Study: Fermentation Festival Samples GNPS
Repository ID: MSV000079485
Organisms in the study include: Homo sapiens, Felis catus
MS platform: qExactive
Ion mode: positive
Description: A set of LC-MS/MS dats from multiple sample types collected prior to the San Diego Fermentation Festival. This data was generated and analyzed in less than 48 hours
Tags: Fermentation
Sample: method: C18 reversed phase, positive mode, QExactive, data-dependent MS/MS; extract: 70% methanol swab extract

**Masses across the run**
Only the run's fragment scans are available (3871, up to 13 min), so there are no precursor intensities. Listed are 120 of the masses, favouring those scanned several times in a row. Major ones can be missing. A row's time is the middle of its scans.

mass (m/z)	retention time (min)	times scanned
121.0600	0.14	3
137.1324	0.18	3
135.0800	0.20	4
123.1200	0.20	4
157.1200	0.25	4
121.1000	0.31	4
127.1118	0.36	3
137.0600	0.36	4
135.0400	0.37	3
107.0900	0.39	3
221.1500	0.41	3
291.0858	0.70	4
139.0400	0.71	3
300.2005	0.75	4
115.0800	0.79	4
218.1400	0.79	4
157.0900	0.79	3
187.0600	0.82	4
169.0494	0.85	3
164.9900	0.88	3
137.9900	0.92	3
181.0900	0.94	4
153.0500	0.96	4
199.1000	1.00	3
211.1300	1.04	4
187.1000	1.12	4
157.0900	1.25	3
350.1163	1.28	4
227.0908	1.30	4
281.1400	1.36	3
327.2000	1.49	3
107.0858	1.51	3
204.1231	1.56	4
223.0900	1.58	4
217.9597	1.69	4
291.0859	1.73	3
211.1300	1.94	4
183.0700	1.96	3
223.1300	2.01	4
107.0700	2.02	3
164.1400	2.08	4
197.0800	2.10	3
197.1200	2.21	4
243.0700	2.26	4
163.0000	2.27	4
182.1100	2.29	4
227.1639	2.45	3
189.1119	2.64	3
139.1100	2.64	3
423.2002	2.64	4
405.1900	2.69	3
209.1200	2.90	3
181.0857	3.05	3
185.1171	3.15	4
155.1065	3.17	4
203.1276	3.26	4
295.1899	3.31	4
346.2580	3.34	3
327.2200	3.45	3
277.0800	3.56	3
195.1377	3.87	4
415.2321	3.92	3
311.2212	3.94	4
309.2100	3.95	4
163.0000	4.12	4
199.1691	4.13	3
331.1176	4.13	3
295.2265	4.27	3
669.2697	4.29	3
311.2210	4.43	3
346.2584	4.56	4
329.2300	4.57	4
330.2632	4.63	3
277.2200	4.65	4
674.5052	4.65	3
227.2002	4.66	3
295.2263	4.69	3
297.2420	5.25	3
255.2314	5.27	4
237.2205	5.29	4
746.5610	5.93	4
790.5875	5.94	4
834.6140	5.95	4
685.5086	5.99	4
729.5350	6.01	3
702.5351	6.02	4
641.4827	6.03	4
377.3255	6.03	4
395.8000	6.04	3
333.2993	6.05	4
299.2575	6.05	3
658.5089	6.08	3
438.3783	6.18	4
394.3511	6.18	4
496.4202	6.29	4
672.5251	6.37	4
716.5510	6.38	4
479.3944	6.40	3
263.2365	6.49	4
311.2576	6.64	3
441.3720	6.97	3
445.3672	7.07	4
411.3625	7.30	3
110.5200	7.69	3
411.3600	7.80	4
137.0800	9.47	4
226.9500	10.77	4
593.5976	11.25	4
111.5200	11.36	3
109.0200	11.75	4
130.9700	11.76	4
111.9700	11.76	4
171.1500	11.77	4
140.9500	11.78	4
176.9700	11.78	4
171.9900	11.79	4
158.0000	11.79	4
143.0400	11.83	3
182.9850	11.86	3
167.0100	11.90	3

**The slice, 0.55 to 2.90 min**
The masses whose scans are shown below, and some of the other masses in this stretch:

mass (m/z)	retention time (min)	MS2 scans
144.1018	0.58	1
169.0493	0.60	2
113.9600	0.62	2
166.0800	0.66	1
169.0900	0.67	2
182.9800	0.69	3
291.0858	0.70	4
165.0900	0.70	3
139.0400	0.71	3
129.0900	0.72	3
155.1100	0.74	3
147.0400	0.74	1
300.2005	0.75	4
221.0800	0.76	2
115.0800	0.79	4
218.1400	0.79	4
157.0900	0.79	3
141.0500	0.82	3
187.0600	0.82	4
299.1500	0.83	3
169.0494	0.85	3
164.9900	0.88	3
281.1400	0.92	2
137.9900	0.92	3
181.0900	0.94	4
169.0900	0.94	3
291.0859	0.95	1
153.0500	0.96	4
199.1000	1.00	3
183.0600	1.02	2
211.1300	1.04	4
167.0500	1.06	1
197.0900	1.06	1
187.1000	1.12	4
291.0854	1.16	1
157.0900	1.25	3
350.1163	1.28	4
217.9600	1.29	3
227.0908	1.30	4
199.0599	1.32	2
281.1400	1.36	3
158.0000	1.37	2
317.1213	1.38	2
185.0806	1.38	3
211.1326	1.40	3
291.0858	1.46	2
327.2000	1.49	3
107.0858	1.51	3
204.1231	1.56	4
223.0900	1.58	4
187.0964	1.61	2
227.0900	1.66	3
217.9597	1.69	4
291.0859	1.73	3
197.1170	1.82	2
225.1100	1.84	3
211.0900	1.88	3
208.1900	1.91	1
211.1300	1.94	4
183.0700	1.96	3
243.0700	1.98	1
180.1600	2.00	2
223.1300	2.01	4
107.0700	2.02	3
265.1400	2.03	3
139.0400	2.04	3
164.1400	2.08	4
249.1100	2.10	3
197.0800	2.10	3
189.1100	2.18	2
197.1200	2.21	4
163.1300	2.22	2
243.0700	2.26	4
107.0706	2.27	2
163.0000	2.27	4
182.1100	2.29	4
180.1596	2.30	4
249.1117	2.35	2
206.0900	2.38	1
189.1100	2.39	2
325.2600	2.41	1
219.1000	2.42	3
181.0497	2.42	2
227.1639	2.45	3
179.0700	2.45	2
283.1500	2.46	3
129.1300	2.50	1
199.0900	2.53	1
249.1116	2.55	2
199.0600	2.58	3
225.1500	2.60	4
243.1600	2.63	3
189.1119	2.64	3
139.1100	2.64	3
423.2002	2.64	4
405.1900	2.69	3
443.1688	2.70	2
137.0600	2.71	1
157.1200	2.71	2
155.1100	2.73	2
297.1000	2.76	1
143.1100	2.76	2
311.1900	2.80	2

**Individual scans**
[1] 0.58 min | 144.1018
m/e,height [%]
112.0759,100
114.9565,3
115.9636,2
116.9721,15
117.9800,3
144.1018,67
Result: Small ions: 112.0759 C6H10NO+.

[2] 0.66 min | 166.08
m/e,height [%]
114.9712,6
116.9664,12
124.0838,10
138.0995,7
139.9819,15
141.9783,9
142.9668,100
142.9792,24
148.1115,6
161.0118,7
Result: Unknown.

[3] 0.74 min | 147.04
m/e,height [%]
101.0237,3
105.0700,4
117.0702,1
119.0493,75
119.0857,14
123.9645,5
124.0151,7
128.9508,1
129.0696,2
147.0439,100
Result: Unknown.

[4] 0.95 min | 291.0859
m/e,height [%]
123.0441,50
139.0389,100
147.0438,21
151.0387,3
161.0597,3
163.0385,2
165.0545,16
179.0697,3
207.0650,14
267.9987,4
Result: Level 2: epicatechin | C15H14O6 | [M+H]+ | Oc1cc(O)cc2c1CC(O)C(c1ccc(O)c(O)c1)O2 The isomer 3`,4,4`,5,7-Pentahydroxyflavan (Oc1cc(O)c2c(c1)OC(c1ccc(O)c(O)c1)CC2O) fits about as well.
Assigned peaks:
123.0441 C7H7O2+ (C8H8O4 lost)
139.0389 C7H7O3+ (C8H8O3 lost)
147.0438 C9H7O2+ (C6H8O4 lost)
151.0387 C8H7O3+ (C7H8O3 lost)
161.0597 C10H9O2+ (C5H6O4 lost)
163.0385 C9H7O3+ (C6H8O3 lost)
165.0545 C9H9O3+ (C6H6O3 lost)
179.0697 C10H11O3+ (C5H4O3 lost)
207.0650 C11H11O4+ (C4H4O2 lost)

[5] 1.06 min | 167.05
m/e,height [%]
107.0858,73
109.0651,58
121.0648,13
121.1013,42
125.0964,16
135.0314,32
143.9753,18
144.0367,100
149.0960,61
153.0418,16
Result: Unassigned.

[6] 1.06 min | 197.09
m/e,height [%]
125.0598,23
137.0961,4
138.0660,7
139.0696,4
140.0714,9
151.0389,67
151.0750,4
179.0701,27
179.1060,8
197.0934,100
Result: Small ions: 138.0660 C6H8N3O+.

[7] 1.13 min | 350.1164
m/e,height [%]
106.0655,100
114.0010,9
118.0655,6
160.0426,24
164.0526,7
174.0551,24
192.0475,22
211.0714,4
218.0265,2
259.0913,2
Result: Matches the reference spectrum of Ampicillin. Formula C16H19N3O4S, ion [M+H]+, structure CC1(C)SC2C(NC(=O)C(N)c3ccccc3)C(=O)N2C1C(=O)O.
Assigned peaks:
106.0655 C7H8N+ (piece *C(N)c1ccccc1)
114.0010 C4H4NOS+
118.0655 C8H8N+
160.0426 C6H10NO2S+ (C10H10N2O2 lost)
164.0526 C9H10NS+ (C7H10N2O4 lost)
174.0551 C10H8NO2+ (C6H12N2O2S lost)
192.0475 C10H10NOS+ (C6H10N2O3 lost)
211.0714 C9H11N2O4+ (C7H9NS lost)
218.0265 C11H8NO2S+ (C5H12N2O2 lost)

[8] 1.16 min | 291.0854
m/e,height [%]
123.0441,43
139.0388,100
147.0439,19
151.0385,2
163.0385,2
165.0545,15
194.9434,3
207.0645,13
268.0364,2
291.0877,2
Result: Level 2: epicatechin | C15H14O6 | [M+H]+ | Oc1cc(O)c2c(c1)OC(c1ccc(O)c(O)c1)C(O)C2 The isomer 3`,4,4`,5,7-Pentahydroxyflavan (Oc1cc(O)c2c(c1)OC(c1ccc(O)c(O)c1)CC2O) fits about as well.
Assigned peaks:
123.0441 C7H7O2+ (C8H8O4 lost)
139.0388 C7H7O3+ (C8H8O3 lost)
147.0439 C9H7O2+ (C6H8O4 lost)
151.0385 C8H7O3+ (C7H8O3 lost)
163.0385 C9H7O3+ (C6H8O3 lost)
165.0545 C9H9O3+ (C6H6O3 lost)
207.0645 C11H11O4+ (C4H4O2 lost)
291.0877 C15H15O6+ precursor

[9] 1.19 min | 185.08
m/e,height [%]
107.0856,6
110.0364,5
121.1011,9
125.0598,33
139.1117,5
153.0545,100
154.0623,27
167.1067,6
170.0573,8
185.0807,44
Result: 3,4,5-Trimethoxyphenol, C9H12O4, [M+H]+, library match (level 2). SMILES COc1cc(O)cc(OC)c1OC A positional isomer or stereoisomer could give the same spectrum.
Assigned peaks:
125.0598 C7H9O2+ (C2H4O2 lost)
153.0545 C8H9O3+ (CH4O lost)
154.0623 C8H10O3+•
185.0807 C9H13O4+ precursor

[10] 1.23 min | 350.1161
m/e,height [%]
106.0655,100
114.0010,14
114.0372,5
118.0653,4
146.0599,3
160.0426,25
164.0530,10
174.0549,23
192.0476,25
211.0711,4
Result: C16H19N3O4S, seen as [M+H]+. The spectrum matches Ampicillin, CC1(C)SC2C(NC(=O)C(N)c3ccccc3)C(=O)N2C1C(=O)O (MSI level 2). A positional isomer or stereoisomer could give the same spectrum.
Assigned peaks:
106.0655 C7H8N+ (piece *C(N)c1ccccc1)
114.0010 C4H4NOS+
114.0372 C5H8NS+
118.0653 C8H8N+
146.0599 C9H8NO+
160.0426 C6H10NO2S+ (C10H10N2O2 lost)
164.0530 C9H10NS+ (C7H10N2O4 lost)
174.0549 C10H8NO2+ (C6H12N2O2S lost)
192.0476 C10H10NOS+ (C6H10N2O3 lost)
211.0711 C9H11N2O4+ (C7H9NS lost)

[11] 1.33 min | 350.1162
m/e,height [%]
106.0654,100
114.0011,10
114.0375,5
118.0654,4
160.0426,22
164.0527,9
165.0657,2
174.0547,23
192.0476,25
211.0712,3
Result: [M+H]+ of Ampicillin (C16H19N3O4S); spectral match. CC1(C)SC2C(NC(=O)C(N)c3ccccc3)C(=O)N2C1C(=O)O.
Assigned peaks:
106.0654 C7H8N+ (piece *C(N)c1ccccc1)
114.0011 C4H4NOS+
114.0375 C5H8NS+
118.0654 C8H8N+
160.0426 C6H10NO2S+ (C10H10N2O2 lost)
164.0527 C9H10NS+ (C7H10N2O4 lost)
165.0657 C8H9N2O2+ (C8H11NO2S lost)
174.0547 C10H8NO2+ (C6H12N2O2S lost)
192.0476 C10H10NOS+ (C6H10N2O3 lost)
211.0712 C9H11N2O4+ (C7H9NS lost)

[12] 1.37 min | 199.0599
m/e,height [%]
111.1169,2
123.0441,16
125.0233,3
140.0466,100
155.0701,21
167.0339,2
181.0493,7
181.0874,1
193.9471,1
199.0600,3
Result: [M+H]+ of Syringic acid (C9H10O5); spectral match. COc1cc(C(=O)O)cc(OC)c1O A positional isomer or stereoisomer could give the same spectrum.
Assigned peaks:
123.0441 C7H7O2+ (C2H4O3 lost)
125.0233 C6H5O3+ (C3H6O2 lost)
140.0466 C7H8O3+•
155.0701 C8H11O3+ (CO2 lost)
167.0339 C8H7O4+ (CH4O lost)
181.0493 C9H9O4+ (H2O lost)
199.0600 C9H11O5+ precursor

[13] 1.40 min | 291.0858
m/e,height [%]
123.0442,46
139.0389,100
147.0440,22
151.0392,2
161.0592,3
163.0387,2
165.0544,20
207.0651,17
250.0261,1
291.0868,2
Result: Neutral formula C15H14O6 ([M+H]+); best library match epicatechin, SMILES Oc1cc(O)c2c(c1)OC(c1ccc(O)c(O)c1)C(O)C2. The spectrum does not separate it from 3`,4,4`,5,7-Pentahydroxyflavan (Oc1cc(O)c2c(c1)OC(c1ccc(O)c(O)c1)CC2O).
Assigned peaks:
123.0442 C7H7O2+ (C8H8O4 lost)
139.0389 C7H7O3+ (C8H8O3 lost)
147.0440 C9H7O2+ (C6H8O4 lost)
151.0392 C8H7O3+ (C7H8O3 lost)
161.0592 C10H9O2+ (C5H6O4 lost)
163.0387 C9H7O3+ (C6H8O3 lost)
165.0544 C9H9O3+ (C6H6O3 lost)
207.0651 C11H11O4+ (C4H4O2 lost)
291.0868 C15H15O6+ precursor

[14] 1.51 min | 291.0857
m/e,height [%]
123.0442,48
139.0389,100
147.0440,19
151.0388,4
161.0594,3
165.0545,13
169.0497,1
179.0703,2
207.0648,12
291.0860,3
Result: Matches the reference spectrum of epicatechin. Formula C15H14O6, ion [M+H]+, structure Oc1cc(O)c2c(c1)OC(c1ccc(O)c(O)c1)C(O)C2. The spectrum does not separate it from 3`,4,4`,5,7-Pentahydroxyflavan (Oc1cc(O)c2c(c1)OC(c1ccc(O)c(O)c1)CC2O).
Assigned peaks:
123.0442 C7H7O2+ (C8H8O4 lost)
139.0389 C7H7O3+ (C8H8O3 lost)
147.0440 C9H7O2+ (C6H8O4 lost)
151.0388 C8H7O3+ (C7H8O3 lost)
161.0594 C10H9O2+ (C5H6O4 lost)
165.0545 C9H9O3+ (C6H6O3 lost)
169.0497 C8H9O4+ (C7H6O2 lost)
179.0703 C10H11O3+ (C5H4O3 lost)
207.0648 C11H11O4+ (C4H4O2 lost)
291.0860 C15H15O6+ precursor

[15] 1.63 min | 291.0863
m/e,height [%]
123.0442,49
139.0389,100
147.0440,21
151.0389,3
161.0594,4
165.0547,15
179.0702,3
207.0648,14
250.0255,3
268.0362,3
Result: Level 2: epicatechin | C15H14O6 | [M+H]+ | c1cc(O)c(O)cc1C1Oc2cc(O)cc(O)c2CC1O Could also be 3`,4,4`,5,7-Pentahydroxyflavan (Oc1cc(O)c2c(c1)OC(c1ccc(O)c(O)c1)CC2O).
Assigned peaks:
123.0442 C7H7O2+ (C8H8O4 lost)
139.0389 C7H7O3+ (C8H8O3 lost)
147.0440 C9H7O2+ (C6H8O4 lost)
151.0389 C8H7O3+ (C7H8O3 lost)
161.0594 C10H9O2+ (C5H6O4 lost)
165.0547 C9H9O3+ (C6H6O3 lost)
179.0702 C10H11O3+ (C5H4O3 lost)
207.0648 C11H11O4+ (C4H4O2 lost)

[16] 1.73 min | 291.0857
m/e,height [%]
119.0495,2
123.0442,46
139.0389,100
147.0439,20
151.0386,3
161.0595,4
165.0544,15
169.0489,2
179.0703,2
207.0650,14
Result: epicatechin, C15H14O6, [M+H]+, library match (level 2). SMILES Oc1cc(O)c2c(c1)OC(c1ccc(O)c(O)c1)C(O)C2 Ambiguous: 3`,4,4`,5,7-Pentahydroxyflavan (Oc1cc(O)c2c(c1)OC(c1ccc(O)c(O)c1)CC2O) fits too.
Assigned peaks:
119.0495 C8H7O+ (C7H8O5 lost)
123.0442 C7H7O2+ (C8H8O4 lost)
139.0389 C7H7O3+ (C8H8O3 lost)
147.0439 C9H7O2+ (C6H8O4 lost)
151.0386 C8H7O3+ (C7H8O3 lost)
161.0595 C10H9O2+ (C5H6O4 lost)
165.0544 C9H9O3+ (C6H6O3 lost)
169.0489 C8H9O4+ (C7H6O2 lost)
179.0703 C10H11O3+ (C5H4O3 lost)
207.0650 C11H11O4+ (C4H4O2 lost)

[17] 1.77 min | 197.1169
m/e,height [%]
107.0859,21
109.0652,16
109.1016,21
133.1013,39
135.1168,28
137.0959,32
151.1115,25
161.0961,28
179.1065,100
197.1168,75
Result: [M+H]+ of C11H16O3. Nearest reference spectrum Loliolide, CC1(C)CC(O)CC2(C)OC(=O)C=C12; the fit is partial, so an isomer is as likely.
Assigned peaks:
107.0859 C8H11+ (C3H6O3 lost)
109.0652 C7H9O+ (C4H8O2 lost)
109.1016 C8H13+ (C3H4O3 lost)
133.1013 C10H13+ (CH2O2 + H2O lost)
135.1168 C10H15+ (CH2O3 lost)
137.0959 C9H13O+ (C2H4O2 lost)
151.1115 C10H15O+ (CH2O2 lost)
161.0961 C11H13O+ (2 H2O lost)
179.1065 C11H15O2+ (H2O lost)
197.1168 C11H17O3+ precursor

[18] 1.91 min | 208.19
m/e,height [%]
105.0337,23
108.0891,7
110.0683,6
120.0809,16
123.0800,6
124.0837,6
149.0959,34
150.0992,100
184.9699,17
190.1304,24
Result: Not annotated.

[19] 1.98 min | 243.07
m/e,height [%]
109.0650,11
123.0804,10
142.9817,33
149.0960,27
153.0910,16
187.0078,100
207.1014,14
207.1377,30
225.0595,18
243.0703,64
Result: Small ions: 149.0960 C10H13O+, 123.0804 C8H11O+, 109.0650 C7H9O+.

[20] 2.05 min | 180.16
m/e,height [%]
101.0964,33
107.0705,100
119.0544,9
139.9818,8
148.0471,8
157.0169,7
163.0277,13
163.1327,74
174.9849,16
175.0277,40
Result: Small ions: 163.1327 C8H19O3+, 107.0705 C4H11O3+.

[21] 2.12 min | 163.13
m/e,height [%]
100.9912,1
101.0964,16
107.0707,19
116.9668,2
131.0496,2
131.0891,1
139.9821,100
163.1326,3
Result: No annotation.

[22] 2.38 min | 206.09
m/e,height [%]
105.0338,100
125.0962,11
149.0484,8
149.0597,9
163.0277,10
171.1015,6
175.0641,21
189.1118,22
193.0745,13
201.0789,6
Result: Small ions: 171.1015 C9H15O3+.

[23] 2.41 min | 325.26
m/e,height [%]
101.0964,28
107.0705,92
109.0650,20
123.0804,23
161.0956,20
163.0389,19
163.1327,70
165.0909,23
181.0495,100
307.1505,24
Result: Possibly a dimer of the ion at 163.1327. Small ions: 163.1327 C8H19O3+, 123.0804 C8H11O+, 109.0650 C7H9O+, 107.0705 C4H11O3+, 101.0964 C6H13O+.

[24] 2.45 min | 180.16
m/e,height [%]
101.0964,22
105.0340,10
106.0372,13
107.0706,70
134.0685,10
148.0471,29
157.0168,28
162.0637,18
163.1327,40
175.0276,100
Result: Small ions: 163.1327 C8H19O3+, 107.0706 C4H11O3+.

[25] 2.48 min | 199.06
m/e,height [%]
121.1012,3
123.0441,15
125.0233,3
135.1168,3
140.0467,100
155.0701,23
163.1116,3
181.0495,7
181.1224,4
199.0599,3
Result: [M+H]+ of C9H10O5. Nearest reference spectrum Syringic acid, COc1cc(C(=O)O)cc(OC)c1O; the fit is partial, so an isomer is as likely.
Assigned peaks:
123.0441 C7H7O2+ (C2H4O3 lost)
125.0233 C6H5O3+ (C3H6O2 lost)
140.0467 C7H8O3+•
155.0701 C8H11O3+ (CO2 lost)
181.0495 C9H9O4+ (H2O lost)
199.0599 C9H11O5+ precursor

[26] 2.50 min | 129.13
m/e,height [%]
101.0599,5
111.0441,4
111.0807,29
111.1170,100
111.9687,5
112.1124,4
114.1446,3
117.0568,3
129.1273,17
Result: Unknown.

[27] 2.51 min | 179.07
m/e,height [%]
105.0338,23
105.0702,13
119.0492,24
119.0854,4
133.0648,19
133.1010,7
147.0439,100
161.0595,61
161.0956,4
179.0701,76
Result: Level 3: C10H10O3 | [M+H]+ | Coniferyl aldehyde or isomer | COc1cc(C=CC=O)ccc1O.
Assigned peaks:
105.0702 C8H9+ (C2H2O3 lost)
119.0492 C8H7O+ (C2H4O2 lost)
133.0648 C9H9O+ (CH2O2 lost)
147.0439 C9H7O2+ (CH4O lost)
161.0595 C10H9O2+ (H2O lost)
179.0701 C10H11O3+ precursor

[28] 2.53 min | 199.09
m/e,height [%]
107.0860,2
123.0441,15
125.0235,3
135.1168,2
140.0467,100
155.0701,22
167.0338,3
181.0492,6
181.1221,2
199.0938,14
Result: Not annotated.

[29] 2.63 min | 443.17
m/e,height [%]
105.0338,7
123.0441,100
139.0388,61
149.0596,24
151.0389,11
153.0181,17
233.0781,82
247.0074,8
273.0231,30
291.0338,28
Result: Small ions: 139.0388 C7H7O3+, 123.0441 C7H7O2+.

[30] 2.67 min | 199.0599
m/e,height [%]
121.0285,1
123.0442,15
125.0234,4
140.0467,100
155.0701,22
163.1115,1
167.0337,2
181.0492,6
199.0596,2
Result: Level 2: Syringic acid | C9H10O5 | [M+H]+ | COc1cc(C(=O)O)cc(OC)c1O Stereochemistry is not determined.
Assigned peaks:
121.0285 C7H5O2+ (C2H6O3 lost)
123.0442 C7H7O2+ (C2H4O3 lost)
125.0234 C6H5O3+ (C3H6O2 lost)
140.0467 C7H8O3+•
155.0701 C8H11O3+ (CO2 lost)
167.0337 C8H7O4+ (CH4O lost)
181.0492 C9H9O4+ (H2O lost)
199.0596 C9H11O5+ precursor

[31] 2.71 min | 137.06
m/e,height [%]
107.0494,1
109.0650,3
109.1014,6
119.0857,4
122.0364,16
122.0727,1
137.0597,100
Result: Small ions: 109.0650 C7H9O+, 107.0494 C7H7O+.

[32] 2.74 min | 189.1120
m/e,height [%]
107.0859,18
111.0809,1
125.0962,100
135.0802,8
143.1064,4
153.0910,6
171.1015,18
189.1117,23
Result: Level 3: C9H16O4 | [M+H]+ | Azelaic acid or isomer | O=C(O)CCCCCCCC(=O)O.
Assigned peaks:
107.0859 C8H11+
125.0962 C8H13O+ (CH2O2 + H2O lost)
135.0802 C9H11O+ (3 H2O lost)
143.1064 C8H15O2+ (CH2O2 lost)
153.0910 C9H13O2+ (2 H2O lost)
171.1015 C9H15O3+ (H2O lost)
189.1117 C9H17O4+ precursor

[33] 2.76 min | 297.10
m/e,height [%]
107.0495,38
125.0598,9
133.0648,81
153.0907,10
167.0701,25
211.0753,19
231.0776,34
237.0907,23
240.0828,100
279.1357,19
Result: Small ions: 125.0598 C7H9O2+, 107.0495 C7H7O+.

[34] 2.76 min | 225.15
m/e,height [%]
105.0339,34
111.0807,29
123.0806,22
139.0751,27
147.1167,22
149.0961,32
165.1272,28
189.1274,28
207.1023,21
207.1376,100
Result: Small ions: 165.1272 C11H17O+, 149.0961 C10H13O+, 147.1167 C11H15+, 123.0806 C8H11O+, 111.0807 C7H11O+.

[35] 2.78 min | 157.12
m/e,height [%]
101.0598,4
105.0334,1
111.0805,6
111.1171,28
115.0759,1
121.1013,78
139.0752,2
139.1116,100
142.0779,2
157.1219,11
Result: Small ions: 111.0805 C7H11O+.

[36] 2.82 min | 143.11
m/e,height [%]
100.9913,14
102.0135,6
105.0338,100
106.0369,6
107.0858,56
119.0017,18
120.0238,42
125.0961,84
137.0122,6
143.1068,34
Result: Unknown.

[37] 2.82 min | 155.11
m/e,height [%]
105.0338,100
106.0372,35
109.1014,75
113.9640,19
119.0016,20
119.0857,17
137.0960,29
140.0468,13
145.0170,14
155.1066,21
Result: Not annotated.

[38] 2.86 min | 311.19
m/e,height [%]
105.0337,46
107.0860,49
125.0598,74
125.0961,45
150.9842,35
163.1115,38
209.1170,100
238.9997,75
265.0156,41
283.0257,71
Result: Small ions: 125.0961 C8H13O+, 107.0860 C8H11+.

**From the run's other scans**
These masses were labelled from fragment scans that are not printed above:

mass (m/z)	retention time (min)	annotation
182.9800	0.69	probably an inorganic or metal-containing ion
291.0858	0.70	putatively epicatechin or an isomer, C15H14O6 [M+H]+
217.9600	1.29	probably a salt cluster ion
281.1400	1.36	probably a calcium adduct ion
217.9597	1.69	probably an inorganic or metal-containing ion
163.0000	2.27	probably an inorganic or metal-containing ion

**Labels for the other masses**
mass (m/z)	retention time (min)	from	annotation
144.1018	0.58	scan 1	no label
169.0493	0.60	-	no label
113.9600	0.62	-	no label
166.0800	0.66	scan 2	no label
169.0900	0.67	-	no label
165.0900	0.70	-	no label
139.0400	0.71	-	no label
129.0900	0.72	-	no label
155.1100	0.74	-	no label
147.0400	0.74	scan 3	no label
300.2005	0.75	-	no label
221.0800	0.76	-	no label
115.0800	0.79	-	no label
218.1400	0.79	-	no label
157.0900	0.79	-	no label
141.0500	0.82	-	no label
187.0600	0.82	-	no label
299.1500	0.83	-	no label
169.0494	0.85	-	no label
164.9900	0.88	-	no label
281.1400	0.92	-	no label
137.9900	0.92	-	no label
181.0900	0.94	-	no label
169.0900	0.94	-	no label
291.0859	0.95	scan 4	putatively epicatechin or an isomer, C15H14O6 [M+H]+
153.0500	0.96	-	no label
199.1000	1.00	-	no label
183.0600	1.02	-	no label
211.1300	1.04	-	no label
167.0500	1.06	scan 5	no label
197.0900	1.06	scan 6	no label
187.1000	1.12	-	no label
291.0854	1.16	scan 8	putatively epicatechin or an isomer, C15H14O6 [M+H]+
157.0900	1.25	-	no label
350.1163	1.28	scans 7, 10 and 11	putatively Ampicillin, C16H19N3O4S [M+H]+
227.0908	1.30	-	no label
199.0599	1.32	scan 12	putatively Syringic acid, C9H10O5 [M+H]+
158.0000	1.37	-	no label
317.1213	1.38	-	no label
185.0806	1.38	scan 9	putatively 3,4,5-Trimethoxyphenol, C9H12O4 [M+H]+
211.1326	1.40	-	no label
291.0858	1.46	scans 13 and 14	putatively epicatechin or an isomer, C15H14O6 [M+H]+
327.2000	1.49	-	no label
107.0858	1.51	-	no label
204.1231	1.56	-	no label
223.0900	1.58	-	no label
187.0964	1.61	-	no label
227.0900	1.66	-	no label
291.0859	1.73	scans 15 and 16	putatively epicatechin or an isomer, C15H14O6 [M+H]+
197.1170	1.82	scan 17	tentatively Loliolide or an isomer, C11H16O3 [M+H]+
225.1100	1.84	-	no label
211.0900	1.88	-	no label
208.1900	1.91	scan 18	no label
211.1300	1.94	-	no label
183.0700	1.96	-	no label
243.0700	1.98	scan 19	no label
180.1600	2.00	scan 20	no label
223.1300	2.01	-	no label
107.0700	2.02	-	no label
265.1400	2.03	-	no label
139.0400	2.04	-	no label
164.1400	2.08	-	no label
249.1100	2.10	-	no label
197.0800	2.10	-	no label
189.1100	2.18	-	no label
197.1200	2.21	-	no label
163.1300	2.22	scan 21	no label
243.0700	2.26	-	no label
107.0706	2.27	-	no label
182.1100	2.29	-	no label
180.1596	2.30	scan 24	no label
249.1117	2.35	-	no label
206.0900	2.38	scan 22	no label
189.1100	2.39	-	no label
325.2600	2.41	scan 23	no label
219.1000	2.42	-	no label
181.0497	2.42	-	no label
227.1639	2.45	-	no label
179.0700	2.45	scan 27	tentatively Coniferyl aldehyde or an isomer, C10H10O3 [M+H]+
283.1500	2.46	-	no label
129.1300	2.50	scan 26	no label
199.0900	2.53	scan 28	no label
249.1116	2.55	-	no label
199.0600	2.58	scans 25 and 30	putatively Syringic acid, C9H10O5 [M+H]+
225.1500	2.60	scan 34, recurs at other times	no label (perhaps background, or a peak's tail)
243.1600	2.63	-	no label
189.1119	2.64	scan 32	tentatively Azelaic acid or an isomer, C9H16O4 [M+H]+
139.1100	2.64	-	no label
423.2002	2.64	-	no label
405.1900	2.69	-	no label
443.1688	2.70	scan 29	no label
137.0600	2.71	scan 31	no label
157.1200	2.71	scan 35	no label
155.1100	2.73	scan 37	no label
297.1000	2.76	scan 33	no label
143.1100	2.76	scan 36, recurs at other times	no label (perhaps background, or a peak's tail)
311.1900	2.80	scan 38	no label